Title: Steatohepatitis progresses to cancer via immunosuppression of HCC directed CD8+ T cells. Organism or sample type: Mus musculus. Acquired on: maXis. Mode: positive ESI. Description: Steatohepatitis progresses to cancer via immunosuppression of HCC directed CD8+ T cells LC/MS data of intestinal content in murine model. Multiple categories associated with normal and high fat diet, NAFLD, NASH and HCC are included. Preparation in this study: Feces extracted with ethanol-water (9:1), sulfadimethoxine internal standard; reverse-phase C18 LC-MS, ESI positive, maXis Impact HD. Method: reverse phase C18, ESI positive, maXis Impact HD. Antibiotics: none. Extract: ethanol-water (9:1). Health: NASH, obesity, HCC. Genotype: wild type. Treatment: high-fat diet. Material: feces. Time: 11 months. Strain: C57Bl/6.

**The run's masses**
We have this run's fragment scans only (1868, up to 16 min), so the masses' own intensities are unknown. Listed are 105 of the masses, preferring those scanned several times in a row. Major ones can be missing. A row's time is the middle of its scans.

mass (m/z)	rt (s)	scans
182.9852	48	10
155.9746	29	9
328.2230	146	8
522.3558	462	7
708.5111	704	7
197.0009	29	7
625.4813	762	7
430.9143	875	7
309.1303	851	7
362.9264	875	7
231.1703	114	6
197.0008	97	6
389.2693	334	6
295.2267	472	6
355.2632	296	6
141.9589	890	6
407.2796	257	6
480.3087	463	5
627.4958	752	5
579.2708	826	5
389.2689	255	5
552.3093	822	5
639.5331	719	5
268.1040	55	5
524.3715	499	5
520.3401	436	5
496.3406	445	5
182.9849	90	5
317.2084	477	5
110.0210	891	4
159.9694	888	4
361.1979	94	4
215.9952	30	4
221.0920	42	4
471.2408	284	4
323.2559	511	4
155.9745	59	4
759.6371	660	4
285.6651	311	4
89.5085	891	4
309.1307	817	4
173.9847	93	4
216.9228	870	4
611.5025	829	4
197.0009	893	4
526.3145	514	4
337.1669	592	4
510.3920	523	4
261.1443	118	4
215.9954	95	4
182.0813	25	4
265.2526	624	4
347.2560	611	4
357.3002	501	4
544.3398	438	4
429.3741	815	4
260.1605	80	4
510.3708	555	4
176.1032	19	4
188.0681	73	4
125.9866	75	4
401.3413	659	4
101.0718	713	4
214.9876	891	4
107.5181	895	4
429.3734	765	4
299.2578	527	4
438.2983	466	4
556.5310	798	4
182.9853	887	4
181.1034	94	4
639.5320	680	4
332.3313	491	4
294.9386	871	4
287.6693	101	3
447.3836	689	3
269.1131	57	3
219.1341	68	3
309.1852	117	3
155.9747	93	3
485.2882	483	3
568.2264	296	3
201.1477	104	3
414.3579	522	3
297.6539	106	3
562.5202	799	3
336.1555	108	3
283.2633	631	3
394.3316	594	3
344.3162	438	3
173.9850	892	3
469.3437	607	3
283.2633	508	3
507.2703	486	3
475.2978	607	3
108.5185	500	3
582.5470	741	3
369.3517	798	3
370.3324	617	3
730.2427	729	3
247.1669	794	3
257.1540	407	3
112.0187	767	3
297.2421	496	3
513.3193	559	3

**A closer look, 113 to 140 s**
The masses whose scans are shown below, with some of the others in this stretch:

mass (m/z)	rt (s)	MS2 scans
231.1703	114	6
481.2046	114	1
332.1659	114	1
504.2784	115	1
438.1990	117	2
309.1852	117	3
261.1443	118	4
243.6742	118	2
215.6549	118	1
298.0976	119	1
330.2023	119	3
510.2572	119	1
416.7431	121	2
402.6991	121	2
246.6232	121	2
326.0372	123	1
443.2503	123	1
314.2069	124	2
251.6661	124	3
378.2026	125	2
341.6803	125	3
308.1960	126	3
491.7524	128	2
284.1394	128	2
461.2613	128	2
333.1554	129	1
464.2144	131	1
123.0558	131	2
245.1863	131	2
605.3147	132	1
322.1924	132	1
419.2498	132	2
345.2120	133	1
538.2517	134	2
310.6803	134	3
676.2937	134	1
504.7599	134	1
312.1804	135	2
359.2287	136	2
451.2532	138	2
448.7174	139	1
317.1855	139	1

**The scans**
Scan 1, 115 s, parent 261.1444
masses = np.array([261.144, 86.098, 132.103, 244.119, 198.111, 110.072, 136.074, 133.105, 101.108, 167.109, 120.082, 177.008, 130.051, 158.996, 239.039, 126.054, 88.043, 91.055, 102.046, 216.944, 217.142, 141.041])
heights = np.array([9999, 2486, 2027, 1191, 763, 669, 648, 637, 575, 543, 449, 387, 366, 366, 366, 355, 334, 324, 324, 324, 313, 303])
[M+H]+ of C11H20N2O5; a weak lead is gamma-Glutamylleucine, CC(C)CC(NC(=O)CCC(N)C(=O)O)C(=O)O or something close to it. (p = 0.56). Class: Carboxylic acids and derivatives.
Possible structures for C11H20N2O5 [M+H]+ (probability): 34% gamma-Glutamylleucine, CC(C)CC(NC(=O)CCC(N)C(=O)O)C(=O)O; 27% gamma-Glu-Ile, CCC(C)C(NC(=O)CCC(N)C(=O)O)C(=O)O; 5% 2-[[(4S)-4-amino-4-carboxybutanoyl]amino]hexanoic acid, CCCCC(NC(=O)CCC(N)C(=O)O)C(=O)O; 34% something else
Peak assignments: m/z 86.098 C5H12N+ (C6H9NO5 lost); m/z 91.055 C7H7+; m/z 101.108 C5H13N2+ (C6H8O5 lost); m/z 102.046 C8H6+•; m/z 120.082 C8H10N+; m/z 130.051 C5H8NO3+ (C6H13NO2 lost); m/z 132.103 C6H14NO2+ (C5H7NO3 lost); m/z 244.119 C11H18NO5+ (NH3 lost); m/z 261.144 C11H21N2O5+ precursor

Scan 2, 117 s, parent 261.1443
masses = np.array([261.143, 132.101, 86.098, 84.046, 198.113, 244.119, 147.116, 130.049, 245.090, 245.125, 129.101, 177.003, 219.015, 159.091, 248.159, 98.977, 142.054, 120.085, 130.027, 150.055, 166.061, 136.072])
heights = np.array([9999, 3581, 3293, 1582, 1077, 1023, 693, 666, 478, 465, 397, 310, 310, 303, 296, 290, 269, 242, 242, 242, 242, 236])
Neutral losses: NH3 to 244.119, C5H7NO3 to 132.101. No formula scored well. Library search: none.

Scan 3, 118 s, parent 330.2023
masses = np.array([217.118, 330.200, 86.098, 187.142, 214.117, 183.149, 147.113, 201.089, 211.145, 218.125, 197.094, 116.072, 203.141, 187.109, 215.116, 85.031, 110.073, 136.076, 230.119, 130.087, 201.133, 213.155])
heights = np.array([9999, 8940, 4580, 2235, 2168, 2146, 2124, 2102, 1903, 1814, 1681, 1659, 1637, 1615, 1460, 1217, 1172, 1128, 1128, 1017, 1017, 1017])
Small ions: 147.113 C6H15N2O2+, 136.076 C8H10NO+, 130.087 C6H12NO2+. No formula scored well. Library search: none.

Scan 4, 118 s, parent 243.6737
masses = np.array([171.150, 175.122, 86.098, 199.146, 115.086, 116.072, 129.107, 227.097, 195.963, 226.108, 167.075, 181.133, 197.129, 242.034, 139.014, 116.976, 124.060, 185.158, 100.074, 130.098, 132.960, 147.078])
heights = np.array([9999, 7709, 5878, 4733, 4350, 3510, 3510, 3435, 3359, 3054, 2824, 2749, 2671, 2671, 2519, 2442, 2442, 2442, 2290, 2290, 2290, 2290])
No formula scored well. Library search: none.

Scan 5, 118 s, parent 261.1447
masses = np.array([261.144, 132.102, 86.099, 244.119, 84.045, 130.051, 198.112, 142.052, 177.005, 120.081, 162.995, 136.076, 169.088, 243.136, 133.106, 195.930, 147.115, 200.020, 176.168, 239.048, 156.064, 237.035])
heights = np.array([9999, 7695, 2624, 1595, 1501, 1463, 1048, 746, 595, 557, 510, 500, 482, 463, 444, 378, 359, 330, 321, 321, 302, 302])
[M+H]+ of C11H20N2O5; a weak lead is gamma-Glutamylleucine, CC(C)CC(NC(=O)CCC(N)C(=O)O)C(=O)O or something close to it. (p = 0.58). Class: Carboxylic acids and derivatives.
Possible structures for C11H20N2O5 [M+H]+ (probability): 45% gamma-Glutamylleucine, CC(C)CC(NC(=O)CCC(N)C(=O)O)C(=O)O; 26% gamma-Glu-Ile, CCC(C)C(NC(=O)CCC(N)C(=O)O)C(=O)O; 4% 2-[[(4S)-4-amino-4-carboxybutanoyl]amino]hexanoic acid, CCCCC(NC(=O)CCC(N)C(=O)O)C(=O)O; 25% something else
Peak assignments: m/z 84.045 C4H6NO+ (C7H15NO4 lost); m/z 120.081 C8H10N+; m/z 130.051 C5H8NO3+ (C6H13NO2 lost); m/z 132.102 C6H14NO2+ (C5H7NO3 lost); m/z 136.076 C8H10NO+; m/z 244.119 C11H18NO5+ (NH3 lost); m/z 261.144 C11H21N2O5+ precursor

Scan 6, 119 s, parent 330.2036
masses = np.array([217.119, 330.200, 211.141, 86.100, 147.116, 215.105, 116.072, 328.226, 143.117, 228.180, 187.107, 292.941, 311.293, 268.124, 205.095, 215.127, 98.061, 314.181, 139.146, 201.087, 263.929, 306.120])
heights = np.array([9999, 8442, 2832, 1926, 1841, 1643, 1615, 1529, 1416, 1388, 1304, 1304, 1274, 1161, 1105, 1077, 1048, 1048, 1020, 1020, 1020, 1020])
No formula scored well. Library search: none.

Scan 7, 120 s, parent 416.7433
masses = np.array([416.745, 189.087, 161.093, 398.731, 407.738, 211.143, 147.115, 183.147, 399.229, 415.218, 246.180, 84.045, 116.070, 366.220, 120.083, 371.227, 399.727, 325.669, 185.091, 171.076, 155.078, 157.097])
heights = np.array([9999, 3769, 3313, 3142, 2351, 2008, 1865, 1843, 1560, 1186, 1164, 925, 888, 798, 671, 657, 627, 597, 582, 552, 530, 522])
Small ions: 161.093 C6H13N2O3+, 116.070 C5H10NO2+, 84.045 C4H6NO+. No formula scored well. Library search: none.

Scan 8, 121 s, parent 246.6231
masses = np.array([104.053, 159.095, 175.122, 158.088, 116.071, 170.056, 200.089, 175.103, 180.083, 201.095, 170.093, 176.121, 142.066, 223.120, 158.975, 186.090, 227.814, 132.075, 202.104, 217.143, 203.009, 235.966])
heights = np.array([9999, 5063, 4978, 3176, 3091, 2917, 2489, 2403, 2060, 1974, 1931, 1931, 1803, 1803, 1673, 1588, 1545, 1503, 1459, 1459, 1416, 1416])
No formula scored well. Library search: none.

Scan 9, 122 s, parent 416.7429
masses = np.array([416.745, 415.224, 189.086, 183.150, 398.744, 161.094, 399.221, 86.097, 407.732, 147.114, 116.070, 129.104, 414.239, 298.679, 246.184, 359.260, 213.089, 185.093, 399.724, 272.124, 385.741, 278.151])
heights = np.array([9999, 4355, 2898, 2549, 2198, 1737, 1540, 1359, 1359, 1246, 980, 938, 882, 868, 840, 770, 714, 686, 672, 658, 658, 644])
Small ions: 147.114 C6H15N2O2+, 86.097 C5H12N+. No formula scored well. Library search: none.

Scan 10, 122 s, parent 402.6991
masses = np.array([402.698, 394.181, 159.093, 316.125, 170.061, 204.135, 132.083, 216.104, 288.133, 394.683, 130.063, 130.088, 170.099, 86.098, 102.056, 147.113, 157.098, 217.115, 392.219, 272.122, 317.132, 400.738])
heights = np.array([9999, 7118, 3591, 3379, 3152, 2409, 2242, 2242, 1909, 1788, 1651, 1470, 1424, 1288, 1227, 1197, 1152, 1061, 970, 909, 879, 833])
Small ions: 147.113 C6H15N2O2+, 102.056 C4H8NO2+. No formula scored well. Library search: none.

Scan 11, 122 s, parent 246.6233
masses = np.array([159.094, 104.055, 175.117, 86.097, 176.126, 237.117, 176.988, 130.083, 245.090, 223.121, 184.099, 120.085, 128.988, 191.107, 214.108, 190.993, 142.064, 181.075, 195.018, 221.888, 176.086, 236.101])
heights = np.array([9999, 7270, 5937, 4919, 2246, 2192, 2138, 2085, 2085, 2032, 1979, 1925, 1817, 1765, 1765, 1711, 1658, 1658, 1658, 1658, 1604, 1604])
No formula scored well. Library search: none.

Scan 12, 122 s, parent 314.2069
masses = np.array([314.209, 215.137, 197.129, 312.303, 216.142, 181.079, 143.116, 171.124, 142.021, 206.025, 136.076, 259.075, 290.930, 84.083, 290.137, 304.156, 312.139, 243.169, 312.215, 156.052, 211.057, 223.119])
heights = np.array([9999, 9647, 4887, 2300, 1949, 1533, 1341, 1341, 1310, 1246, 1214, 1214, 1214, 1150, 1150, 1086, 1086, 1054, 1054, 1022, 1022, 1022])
Ion formula C15H28N3O4+; adduct and structure open. A better scan would help confirm this.

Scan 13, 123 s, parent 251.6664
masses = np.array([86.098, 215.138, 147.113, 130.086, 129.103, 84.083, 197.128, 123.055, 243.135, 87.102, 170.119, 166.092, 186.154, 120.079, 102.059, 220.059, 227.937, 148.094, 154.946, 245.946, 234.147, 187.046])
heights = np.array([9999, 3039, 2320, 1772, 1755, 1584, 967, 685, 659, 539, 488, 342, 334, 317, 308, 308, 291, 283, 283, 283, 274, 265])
No formula scored well. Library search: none.

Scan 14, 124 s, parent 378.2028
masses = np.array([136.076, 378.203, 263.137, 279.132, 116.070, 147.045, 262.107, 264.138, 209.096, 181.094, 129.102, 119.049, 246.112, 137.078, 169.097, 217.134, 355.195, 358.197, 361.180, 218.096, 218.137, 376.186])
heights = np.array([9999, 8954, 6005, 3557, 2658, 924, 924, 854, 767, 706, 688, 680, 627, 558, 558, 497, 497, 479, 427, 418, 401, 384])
Likely formula C19H27N3O5 ([M+H]+, ion C19H28N3O5+). A better scan would help confirm this. (p = 0.77).
Possible structures for C19H27N3O5 [M+H]+ (probability): 24% Val-Tyr-Pro, CC(C)C(N)C(=O)NC(Cc1ccc(O)cc1)C(=O)N1CCCC1C(=O)O; 16% Tyr-Val-Pro, CC(C)C(NC(=O)C(N)Cc1ccc(O)cc1)C(=O)N1CCCC1C(=O)O; 60% something else
Peak assignments: m/z 116.070 C5H10NO2+; m/z 119.049 C8H7O+; m/z 136.076 C8H10NO+; m/z 147.045 C9H7O2+; m/z 169.097 C8H13N2O2+; m/z 217.134 C13H17N2O+ (C6H11NO4 lost); m/z 218.096 C16H12N+; m/z 262.107 C14H16NO4+ (C5H12N2O lost); m/z 378.203 C19H28N3O5+ precursor

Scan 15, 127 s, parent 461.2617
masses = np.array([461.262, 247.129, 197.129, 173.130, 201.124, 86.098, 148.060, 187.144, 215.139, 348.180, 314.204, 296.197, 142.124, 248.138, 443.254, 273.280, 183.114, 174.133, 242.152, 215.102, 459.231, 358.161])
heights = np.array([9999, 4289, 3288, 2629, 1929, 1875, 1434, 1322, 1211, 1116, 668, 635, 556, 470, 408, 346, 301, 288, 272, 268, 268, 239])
Likely formula C20H36N4O8 ([M+H]+, ion C20H37N4O8+). (p = 0.91).
Peak assignments: m/z 142.124 C8H16NO+; m/z 173.130 C8H17N2O2+; m/z 183.114 C9H15N2O2+; m/z 187.144 C9H19N2O2+; m/z 197.129 C10H17N2O2+; m/z 201.124 C9H17N2O3+; m/z 215.139 C10H19N2O3+; m/z 247.129 C10H19N2O5+; m/z 273.280 C17H37O2+ (C3N4O6 lost); m/z 296.197 C15H26N3O3+ (C5H11NO5 lost); m/z 358.161 C15H24N3O7+ (C5H13NO lost); m/z 461.262 C20H37N4O8+ precursor

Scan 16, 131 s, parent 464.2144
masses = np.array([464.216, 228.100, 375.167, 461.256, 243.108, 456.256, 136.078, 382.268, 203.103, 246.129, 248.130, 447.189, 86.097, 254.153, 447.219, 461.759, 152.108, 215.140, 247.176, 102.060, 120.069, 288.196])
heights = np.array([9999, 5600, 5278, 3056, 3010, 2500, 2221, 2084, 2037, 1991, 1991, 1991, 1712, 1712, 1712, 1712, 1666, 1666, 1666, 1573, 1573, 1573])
Neutral losses: NH3 to 447.189. Small ions: 152.108 C9H14NO+, 86.097 C5H12N+. No formula scored well. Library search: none.

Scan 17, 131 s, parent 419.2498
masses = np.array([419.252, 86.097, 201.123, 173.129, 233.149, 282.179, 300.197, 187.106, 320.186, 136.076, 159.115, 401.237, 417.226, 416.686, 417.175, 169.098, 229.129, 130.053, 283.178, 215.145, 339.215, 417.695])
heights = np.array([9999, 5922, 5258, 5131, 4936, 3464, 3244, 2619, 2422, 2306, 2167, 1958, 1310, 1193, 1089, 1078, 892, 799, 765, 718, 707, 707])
Ion formula probably C18H35N4O7+. (p = 0.53).
Peak assignments: m/z 86.097 C5H12N+; m/z 130.053 C8H6N2+•; m/z 136.076 C8H10NO+; m/z 169.098 C8H13N2O2+; m/z 173.129 C8H17N2O2+; m/z 201.123 C9H17N2O3+; m/z 215.145 C15H19O+; m/z 283.178 C13H23N4O3+ (C5H12O4 lost); m/z 300.197 C17H24N4O+•; m/z 320.186 C16H24N4O3+•; m/z 339.215 C14H31N2O7+ (C4H4N2 lost); m/z 419.252 C18H35N4O7+ precursor

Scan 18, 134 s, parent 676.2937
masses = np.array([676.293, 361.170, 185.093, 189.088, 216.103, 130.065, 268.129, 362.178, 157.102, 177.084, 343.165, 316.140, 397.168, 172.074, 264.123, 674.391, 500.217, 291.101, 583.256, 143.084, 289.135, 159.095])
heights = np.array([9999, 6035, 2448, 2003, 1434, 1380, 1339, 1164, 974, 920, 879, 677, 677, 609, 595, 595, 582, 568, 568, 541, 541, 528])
Small ions: 157.102 C12H13+, 130.065 C9H8N+. No formula scored well. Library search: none.

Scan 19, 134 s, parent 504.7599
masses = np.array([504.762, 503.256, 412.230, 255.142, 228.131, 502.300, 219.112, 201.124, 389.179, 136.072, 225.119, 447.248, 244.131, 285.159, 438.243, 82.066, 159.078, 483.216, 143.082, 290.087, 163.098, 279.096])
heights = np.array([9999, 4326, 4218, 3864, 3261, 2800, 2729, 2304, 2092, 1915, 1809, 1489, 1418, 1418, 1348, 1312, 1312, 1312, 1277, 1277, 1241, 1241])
Small ions: 143.082 C6H11N2O2+. No formula scored well. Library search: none.

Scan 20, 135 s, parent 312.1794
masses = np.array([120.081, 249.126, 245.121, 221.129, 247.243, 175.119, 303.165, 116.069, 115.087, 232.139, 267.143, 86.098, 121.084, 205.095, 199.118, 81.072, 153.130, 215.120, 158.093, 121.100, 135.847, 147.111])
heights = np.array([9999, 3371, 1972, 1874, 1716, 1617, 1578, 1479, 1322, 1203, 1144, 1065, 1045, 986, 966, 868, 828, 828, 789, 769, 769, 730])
Small ions: 120.081 C8H10N+, 115.087 C5H11N2O+. No formula scored well. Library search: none.

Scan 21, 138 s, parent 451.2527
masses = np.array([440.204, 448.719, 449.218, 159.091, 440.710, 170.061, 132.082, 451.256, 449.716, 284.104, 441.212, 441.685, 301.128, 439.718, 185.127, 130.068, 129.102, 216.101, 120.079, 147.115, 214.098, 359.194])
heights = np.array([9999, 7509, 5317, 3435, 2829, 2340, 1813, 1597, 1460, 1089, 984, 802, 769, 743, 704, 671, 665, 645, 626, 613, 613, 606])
Ion formula probably C20H36N4NaO6+. This ion alone may not settle the call. Some main peaks are unassigned, so the spectrum may be mixed.

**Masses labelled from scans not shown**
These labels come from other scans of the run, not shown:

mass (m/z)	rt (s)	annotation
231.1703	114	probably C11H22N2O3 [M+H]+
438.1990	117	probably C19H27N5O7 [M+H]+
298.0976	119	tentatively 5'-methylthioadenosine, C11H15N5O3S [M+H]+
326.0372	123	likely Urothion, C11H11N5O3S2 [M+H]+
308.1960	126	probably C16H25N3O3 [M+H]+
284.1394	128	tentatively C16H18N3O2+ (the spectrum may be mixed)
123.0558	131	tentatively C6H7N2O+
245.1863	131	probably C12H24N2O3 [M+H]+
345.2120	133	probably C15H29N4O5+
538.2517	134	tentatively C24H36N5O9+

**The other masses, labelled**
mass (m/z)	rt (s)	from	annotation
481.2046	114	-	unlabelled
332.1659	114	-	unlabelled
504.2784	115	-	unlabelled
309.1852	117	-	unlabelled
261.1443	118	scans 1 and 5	tentatively gamma-Glutamylleucine or an isomer, C11H20N2O5 [M+H]+
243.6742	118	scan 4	unlabelled
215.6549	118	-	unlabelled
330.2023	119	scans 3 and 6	unlabelled
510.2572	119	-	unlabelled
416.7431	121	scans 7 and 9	unlabelled
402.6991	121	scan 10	unlabelled
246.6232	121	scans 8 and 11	unlabelled
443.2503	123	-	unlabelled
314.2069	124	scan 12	probably C15H28N3O4+
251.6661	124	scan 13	unlabelled
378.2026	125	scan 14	probably C19H27N3O5 [M+H]+
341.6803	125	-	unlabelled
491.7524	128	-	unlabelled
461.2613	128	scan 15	probably C20H36N4O8 [M+H]+
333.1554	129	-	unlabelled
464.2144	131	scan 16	unlabelled
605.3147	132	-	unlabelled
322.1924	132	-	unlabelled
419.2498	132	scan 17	tentatively C18H35N4O7+
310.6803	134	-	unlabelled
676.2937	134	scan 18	unlabelled
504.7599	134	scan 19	unlabelled
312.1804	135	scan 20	unlabelled
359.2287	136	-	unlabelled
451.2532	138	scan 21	tentatively C20H36N4NaO6+ (the spectrum may be mixed)
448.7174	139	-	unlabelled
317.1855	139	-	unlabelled